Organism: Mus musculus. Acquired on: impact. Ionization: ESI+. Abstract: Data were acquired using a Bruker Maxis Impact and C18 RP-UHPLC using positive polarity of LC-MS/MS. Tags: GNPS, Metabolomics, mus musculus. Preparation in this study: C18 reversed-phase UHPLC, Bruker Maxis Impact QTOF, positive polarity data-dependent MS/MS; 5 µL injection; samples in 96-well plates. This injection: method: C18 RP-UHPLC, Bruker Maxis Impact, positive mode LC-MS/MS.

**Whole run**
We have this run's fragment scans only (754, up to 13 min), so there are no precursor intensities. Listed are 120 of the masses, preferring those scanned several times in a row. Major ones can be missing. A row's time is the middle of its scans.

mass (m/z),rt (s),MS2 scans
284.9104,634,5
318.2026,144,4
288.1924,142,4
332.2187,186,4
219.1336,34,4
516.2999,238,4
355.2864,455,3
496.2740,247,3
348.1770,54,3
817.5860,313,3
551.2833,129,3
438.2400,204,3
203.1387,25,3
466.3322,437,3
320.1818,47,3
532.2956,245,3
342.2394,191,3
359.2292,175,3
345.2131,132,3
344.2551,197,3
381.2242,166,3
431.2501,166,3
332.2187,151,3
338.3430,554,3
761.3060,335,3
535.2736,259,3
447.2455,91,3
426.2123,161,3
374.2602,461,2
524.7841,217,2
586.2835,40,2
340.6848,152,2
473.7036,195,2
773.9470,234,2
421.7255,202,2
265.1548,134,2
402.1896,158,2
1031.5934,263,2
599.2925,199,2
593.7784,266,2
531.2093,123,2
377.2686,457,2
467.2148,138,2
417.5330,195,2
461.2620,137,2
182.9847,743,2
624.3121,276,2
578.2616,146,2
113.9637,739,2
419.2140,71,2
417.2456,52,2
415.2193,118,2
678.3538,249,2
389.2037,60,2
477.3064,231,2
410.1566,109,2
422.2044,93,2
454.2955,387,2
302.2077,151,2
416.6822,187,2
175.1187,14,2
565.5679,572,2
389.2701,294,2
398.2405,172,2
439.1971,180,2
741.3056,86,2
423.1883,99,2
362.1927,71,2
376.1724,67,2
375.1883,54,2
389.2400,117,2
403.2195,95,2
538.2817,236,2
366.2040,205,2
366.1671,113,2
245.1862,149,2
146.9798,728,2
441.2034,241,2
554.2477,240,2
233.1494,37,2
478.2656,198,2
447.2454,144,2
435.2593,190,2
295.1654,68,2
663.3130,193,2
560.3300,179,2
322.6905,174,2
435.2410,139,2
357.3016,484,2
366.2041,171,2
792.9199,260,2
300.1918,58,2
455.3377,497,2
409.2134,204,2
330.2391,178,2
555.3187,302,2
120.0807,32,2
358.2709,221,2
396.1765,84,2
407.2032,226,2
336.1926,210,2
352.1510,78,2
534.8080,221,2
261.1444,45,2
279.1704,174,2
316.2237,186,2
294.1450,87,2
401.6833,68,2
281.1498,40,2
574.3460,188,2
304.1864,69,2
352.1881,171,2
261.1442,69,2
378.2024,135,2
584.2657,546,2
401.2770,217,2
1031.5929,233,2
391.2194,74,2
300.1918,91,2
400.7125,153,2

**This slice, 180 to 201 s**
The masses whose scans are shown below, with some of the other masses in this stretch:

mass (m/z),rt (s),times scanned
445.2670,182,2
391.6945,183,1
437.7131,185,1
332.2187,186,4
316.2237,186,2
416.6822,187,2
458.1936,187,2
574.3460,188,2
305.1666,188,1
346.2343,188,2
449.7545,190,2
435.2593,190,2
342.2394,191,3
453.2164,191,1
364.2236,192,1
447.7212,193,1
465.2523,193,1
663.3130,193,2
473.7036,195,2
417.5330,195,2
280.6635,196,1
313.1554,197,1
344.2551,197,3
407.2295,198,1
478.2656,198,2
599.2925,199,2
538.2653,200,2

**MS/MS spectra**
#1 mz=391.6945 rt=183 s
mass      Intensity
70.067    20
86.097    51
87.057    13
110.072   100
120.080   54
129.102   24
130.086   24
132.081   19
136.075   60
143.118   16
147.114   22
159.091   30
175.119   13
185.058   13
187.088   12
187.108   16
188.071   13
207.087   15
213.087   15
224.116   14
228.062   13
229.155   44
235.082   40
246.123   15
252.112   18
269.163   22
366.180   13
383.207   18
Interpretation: Fragments with one fitting formula: 132.081 C9H10N+, 86.097 C5H12N+. Commonly read as 86.097 (leucine or isoleucine immonium), though other structures fit.

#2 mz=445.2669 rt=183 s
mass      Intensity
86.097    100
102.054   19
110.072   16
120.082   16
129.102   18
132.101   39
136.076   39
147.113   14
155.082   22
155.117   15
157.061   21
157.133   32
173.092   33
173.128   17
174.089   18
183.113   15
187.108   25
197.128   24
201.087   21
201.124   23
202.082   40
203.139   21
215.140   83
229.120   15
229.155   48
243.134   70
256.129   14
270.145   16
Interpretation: C20H37N4O7+; most likely C20H36N4O7 as [M+H]+. No structure assigned. Confidence 0.95.

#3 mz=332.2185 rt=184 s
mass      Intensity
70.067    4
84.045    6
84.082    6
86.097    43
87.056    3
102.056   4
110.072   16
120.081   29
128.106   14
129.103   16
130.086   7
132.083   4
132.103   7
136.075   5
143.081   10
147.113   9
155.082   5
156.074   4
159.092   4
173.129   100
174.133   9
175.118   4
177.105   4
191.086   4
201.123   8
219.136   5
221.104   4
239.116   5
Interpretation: Ion formula probably C15H30N3O5+. This scan alone may not settle the call. Confidence 0.88.
Structure candidates for C15H29N3O5 [M+H]+, most likely first: Ser-Leu-Leu, CC(C)CC(NC(=O)C(CC(C)C)NC(=O)C(N)CO)C(=O)O (27%); Ser-Ile-Ile, CCC(C)C(NC(=O)C(NC(=O)C(N)CO)C(C)CC)C(=O)O (11%); Ser-Ile-Leu, CCC(C)C(NC(=O)C(N)CO)C(=O)NC(CC(C)C)C(=O)O (9%); Ser-Leu-Ile, CCC(C)C(NC(=O)C(CC(C)C)NC(=O)C(N)CO)C(=O)O (4%); Leu-Ser-Ile, CCC(C)C(NC(=O)C(CO)NC(=O)C(N)CC(C)C)C(=O)O (3%); none of these (46%)

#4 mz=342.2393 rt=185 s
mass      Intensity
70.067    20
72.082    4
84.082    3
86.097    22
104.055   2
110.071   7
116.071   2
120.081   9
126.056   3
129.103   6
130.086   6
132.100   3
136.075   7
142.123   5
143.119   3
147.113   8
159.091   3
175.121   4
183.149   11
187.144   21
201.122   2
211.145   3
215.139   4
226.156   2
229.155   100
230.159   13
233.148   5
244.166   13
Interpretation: Fragment formulas: 229.155 C11H21N2O3+, 86.097 C5H12N+. Tentatively Leu-Pro-Ile, CCC(C)C(NC(=O)C1CCCN1C(=O)C(N)CC(C)C)C(=O)O or a related isomer (C17H31N3O4, [M+H]+). Confidence 0.51.

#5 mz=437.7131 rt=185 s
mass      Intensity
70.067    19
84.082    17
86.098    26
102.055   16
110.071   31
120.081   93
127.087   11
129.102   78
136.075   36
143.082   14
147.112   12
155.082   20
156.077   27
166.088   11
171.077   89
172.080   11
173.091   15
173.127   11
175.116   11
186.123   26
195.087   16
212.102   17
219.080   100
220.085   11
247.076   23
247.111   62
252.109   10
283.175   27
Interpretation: Fragments with one fitting formula: 102.055 C4H8NO2+, 84.082 C5H10N+. Commonly read as 84.082 (lysine or pipecolate immonium), though other structures fit.

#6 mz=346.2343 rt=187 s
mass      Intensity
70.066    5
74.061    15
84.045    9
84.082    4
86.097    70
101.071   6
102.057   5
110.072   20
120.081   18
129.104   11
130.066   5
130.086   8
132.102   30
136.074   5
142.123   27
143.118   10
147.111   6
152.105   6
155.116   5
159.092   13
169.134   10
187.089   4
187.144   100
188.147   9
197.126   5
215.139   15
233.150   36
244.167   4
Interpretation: Assigned product ions: 187.144 C9H19N2O2+, 86.097 C5H12N+. Tentatively Thr-Leu-Ile, CCC(C)C(NC(=O)C(CC(C)C)NC(=O)C(N)C(C)O)C(=O)O or a related isomer (C16H31N3O5, [M+H]+). Confidence 0.52. Likely class: Polypeptides.

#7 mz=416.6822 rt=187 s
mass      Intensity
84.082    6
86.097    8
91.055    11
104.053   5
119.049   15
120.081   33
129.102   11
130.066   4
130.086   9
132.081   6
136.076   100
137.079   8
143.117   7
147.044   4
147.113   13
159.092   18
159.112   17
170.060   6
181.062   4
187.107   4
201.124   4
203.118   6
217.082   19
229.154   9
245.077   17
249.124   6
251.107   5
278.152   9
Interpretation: Fragments with one fitting formula: 159.092 C10H11N2+, 132.081 C9H10N+, 91.055 C7H7+, 86.097 C5H12N+, 84.082 C5H10N+. Commonly read as 159.092 (tryptophan immonium), though other structures fit.

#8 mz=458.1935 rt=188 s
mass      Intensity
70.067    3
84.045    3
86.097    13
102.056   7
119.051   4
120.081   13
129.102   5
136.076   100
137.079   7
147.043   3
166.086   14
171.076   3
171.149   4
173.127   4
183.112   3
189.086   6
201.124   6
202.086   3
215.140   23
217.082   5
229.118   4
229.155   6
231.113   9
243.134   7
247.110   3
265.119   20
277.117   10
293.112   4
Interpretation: Tentatively Tyr-Glu-Phe, NC(Cc1ccc(O)cc1)C(=O)NC(CCC(=O)O)C(=O)NC(Cc1ccccc1)C(=O)O or a related isomer (C23H27N3O7, [M+H]+). Confidence 0.63.

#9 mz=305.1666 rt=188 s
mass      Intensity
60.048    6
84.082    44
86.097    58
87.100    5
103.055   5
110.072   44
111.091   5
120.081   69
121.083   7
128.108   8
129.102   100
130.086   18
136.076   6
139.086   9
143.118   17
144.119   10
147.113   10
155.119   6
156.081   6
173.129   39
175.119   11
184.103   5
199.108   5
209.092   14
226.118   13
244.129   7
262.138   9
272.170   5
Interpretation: Fragments with one fitting formula: 156.081 C11H10N+, 128.108 C7H14NO+, 86.097 C5H12N+. Commonly read as 86.097 (leucine or isoleucine immonium), though other structures fit.

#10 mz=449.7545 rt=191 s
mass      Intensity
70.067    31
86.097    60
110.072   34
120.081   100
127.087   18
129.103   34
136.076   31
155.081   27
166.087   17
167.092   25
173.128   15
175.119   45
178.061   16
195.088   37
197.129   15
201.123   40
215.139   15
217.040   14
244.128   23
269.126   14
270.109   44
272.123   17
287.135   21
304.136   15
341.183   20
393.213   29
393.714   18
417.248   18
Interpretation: Fragments with one fitting formula: 86.097 C5H12N+. Commonly read as 86.097 (leucine or isoleucine immonium), though other structures fit.

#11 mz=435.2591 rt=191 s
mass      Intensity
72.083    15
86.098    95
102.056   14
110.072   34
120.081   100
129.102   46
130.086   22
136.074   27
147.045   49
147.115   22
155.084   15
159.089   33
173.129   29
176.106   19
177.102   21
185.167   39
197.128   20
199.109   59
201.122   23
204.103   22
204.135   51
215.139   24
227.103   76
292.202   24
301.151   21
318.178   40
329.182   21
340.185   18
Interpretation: Fragments with one fitting formula: 102.056 C4H8NO2+, 86.098 C5H12N+. Commonly read as 86.098 (leucine or isoleucine immonium), though other structures fit.

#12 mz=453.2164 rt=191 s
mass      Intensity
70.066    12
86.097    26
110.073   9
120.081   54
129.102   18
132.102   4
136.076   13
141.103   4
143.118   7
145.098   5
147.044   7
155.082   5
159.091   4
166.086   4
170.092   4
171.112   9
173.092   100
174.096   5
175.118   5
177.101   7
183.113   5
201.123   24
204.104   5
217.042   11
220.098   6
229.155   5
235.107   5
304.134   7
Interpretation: Fragments with one fitting formula: 86.097 C5H12N+, 70.066 C4H8N+. Commonly read as 86.097 (leucine or isoleucine immonium), though other structures fit. Candidate ion formulas, none certain: C24H29N4O5+ 0.08.

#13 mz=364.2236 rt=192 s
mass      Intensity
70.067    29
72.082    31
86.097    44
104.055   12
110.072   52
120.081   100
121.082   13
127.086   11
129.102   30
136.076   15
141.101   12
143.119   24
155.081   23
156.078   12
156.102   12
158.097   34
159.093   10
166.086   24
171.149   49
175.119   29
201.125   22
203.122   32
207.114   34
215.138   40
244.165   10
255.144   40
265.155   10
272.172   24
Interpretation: Appears at about the same time as scan 4, and the two masses fit one molecule, C17H31N3O4, as [M+H]+ there and [M+Na]+ here. From this scan alone: C19H30N3O4+; most likely C19H29N3O4 as [M+H]+. No structure assigned. Confidence 0.92.
Structure candidates for C19H29N3O4 [M+H]+, most likely first: Val-Val-Phe, CC(C)C(N)C(=O)NC(C(=O)NC(Cc1ccccc1)C(=O)O)C(C)C (29%); none of these (71%)

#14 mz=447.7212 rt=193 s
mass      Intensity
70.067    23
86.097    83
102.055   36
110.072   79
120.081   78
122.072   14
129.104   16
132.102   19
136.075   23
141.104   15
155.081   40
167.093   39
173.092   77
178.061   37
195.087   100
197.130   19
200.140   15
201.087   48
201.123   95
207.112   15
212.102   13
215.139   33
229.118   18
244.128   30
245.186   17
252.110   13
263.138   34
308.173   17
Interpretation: Fragments with one fitting formula: 141.104 C7H13N2O+, 102.055 C4H8NO2+, 86.097 C5H12N+. Commonly read as 86.097 (leucine or isoleucine immonium), though other structures fit.

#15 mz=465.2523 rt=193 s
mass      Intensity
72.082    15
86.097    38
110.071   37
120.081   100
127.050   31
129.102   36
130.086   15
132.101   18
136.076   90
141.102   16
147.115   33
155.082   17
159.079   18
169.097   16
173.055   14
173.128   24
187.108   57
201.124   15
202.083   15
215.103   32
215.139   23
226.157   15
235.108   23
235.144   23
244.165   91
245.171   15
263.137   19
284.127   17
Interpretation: Ion formula probably C26H33N4O4+. This spectrum alone may not be enough to confirm it. Confidence 0.57.
Structure candidates for C26H32N4O4 [M+H]+, most likely first: CCC(C)C(NC(=O)C(N)Cc1ccccc1)C(=O)NC(Cc1c[nH]c2ccccc12)C(=O)O (22%); none of these (78%)

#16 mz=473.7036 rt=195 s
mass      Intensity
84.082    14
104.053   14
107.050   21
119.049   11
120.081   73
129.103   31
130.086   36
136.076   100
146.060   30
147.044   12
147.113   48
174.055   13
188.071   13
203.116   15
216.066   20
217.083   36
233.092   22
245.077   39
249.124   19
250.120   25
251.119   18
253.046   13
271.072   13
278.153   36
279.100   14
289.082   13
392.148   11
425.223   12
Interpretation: Fragments with one fitting formula: 84.082 C5H10N+.

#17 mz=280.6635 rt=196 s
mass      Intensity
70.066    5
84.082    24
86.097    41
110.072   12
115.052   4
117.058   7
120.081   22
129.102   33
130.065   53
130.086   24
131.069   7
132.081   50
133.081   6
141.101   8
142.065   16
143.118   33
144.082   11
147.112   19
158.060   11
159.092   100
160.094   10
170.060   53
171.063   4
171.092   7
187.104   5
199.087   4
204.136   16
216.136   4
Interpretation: Unknown.

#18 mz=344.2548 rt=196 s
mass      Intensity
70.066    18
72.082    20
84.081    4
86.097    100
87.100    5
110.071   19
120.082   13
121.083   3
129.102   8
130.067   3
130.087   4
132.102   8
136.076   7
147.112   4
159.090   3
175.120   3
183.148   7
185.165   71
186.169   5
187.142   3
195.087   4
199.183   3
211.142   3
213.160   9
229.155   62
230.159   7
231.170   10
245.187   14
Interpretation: Fragment formulas: 185.165 C10H21N2O+, 86.097 C5H12N+. C17H34N3O4+; most likely C17H33N3O4 as [M+H]+. No structure assigned. Confidence 0.97. Likely class: Polypeptides.

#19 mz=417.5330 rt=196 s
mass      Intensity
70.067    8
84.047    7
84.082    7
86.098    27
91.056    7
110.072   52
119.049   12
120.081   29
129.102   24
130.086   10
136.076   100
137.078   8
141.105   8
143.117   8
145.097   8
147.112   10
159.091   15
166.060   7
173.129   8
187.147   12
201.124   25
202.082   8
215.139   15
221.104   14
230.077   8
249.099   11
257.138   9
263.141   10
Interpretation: Fragments with one fitting formula: 159.091 C10H11N2+, 147.112 C6H15N2O2+, 86.098 C5H12N+, 84.082 C5H10N+. Commonly read as 159.091 (tryptophan immonium), 86.098 (leucine or isoleucine immonium), though other structures fit.

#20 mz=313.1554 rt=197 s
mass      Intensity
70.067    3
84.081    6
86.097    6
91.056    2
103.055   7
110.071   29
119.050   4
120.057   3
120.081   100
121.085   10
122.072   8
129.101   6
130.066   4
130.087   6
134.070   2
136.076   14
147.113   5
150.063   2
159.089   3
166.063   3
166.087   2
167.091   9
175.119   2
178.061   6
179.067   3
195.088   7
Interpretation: Peaks explained: 136.076 C8H10NO+, 130.087 C6H12NO2+, 103.055 C8H7+, 84.081 C5H10N+. [M+H]+ of C18H20N2O3; probably Phe-Phe, NC(Cc1ccccc1)C(=O)NC(Cc1ccccc1)C(=O)O or a near isomer. Confidence 0.84. Likely class: Carboxylic acids and derivatives.

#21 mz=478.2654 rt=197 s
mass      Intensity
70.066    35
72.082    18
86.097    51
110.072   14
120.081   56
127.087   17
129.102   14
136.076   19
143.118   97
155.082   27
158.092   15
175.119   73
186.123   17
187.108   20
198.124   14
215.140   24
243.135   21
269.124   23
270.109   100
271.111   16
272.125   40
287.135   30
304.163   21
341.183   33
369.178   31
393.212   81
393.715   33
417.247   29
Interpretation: Ion formula probably C21H37N5NaO6+. Another ion of the same compound would help confirm this. Confidence 0.57.

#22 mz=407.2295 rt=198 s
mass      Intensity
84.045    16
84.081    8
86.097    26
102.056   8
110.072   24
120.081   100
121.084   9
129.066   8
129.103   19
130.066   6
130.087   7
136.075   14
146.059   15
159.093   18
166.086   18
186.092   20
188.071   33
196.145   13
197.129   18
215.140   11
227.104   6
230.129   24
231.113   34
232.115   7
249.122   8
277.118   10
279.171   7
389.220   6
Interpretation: Assigned product ions: 231.113 C13H15N2O2+, 188.071 C11H10NO2+, 110.072 C5H8N3+, 86.097 C5H12N+. Tentatively Gln-Leu-Phe, CC(C)CC(NC(=O)C(N)CCC(N)=O)C(=O)NC(Cc1ccccc1)C(=O)O or a related isomer (C20H30N4O5, [M+H]+). Confidence 0.52. Likely class: Polypeptides.

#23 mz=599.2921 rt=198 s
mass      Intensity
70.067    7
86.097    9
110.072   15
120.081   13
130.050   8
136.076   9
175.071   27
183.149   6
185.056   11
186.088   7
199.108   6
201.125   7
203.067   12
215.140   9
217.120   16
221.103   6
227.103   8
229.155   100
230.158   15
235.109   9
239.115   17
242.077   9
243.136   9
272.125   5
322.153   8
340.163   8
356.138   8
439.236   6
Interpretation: Fragments with one fitting formula: 130.050 C5H8NO3+, 86.097 C5H12N+.

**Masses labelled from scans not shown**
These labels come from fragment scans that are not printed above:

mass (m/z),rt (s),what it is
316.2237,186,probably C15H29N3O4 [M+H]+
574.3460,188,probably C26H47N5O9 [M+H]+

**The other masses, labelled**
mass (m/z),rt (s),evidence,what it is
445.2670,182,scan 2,probably C20H36N4O7 [M+H]+
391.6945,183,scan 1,not assigned
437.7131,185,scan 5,not assigned
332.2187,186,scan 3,tentatively C15H30N3O5+
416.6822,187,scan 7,not assigned
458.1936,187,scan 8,"tentatively Tyr-Glu-Phe or an isomer, C23H27N3O7 [M+H]+"
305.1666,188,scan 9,not assigned
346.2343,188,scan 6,"tentatively Thr-Leu-Ile or an isomer, C16H31N3O5 [M+H]+"
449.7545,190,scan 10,not assigned
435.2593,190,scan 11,not assigned
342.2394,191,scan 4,"tentatively Leu-Pro-Ile or an isomer, C17H31N3O4 [M+H]+"
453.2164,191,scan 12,not assigned
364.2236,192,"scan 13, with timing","probably C19H29N3O4 [M+H]+, though it may just be [M+Na]+ of the molecule that gives 342.2394 (tentatively Leu-Pro-Ile or an isomer)"
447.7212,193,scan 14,not assigned
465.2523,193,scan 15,tentatively C26H33N4O4+
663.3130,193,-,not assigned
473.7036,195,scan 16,not assigned
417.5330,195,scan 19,not assigned
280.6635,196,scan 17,not assigned
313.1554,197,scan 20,"likely Phe-Phe or an isomer, C18H20N2O3 [M+H]+"
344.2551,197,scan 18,probably C17H33N3O4 [M+H]+
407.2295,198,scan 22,"tentatively Gln-Leu-Phe or an isomer, C20H30N4O5 [M+H]+"
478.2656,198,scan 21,tentatively C21H37N5NaO6+
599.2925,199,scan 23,not assigned
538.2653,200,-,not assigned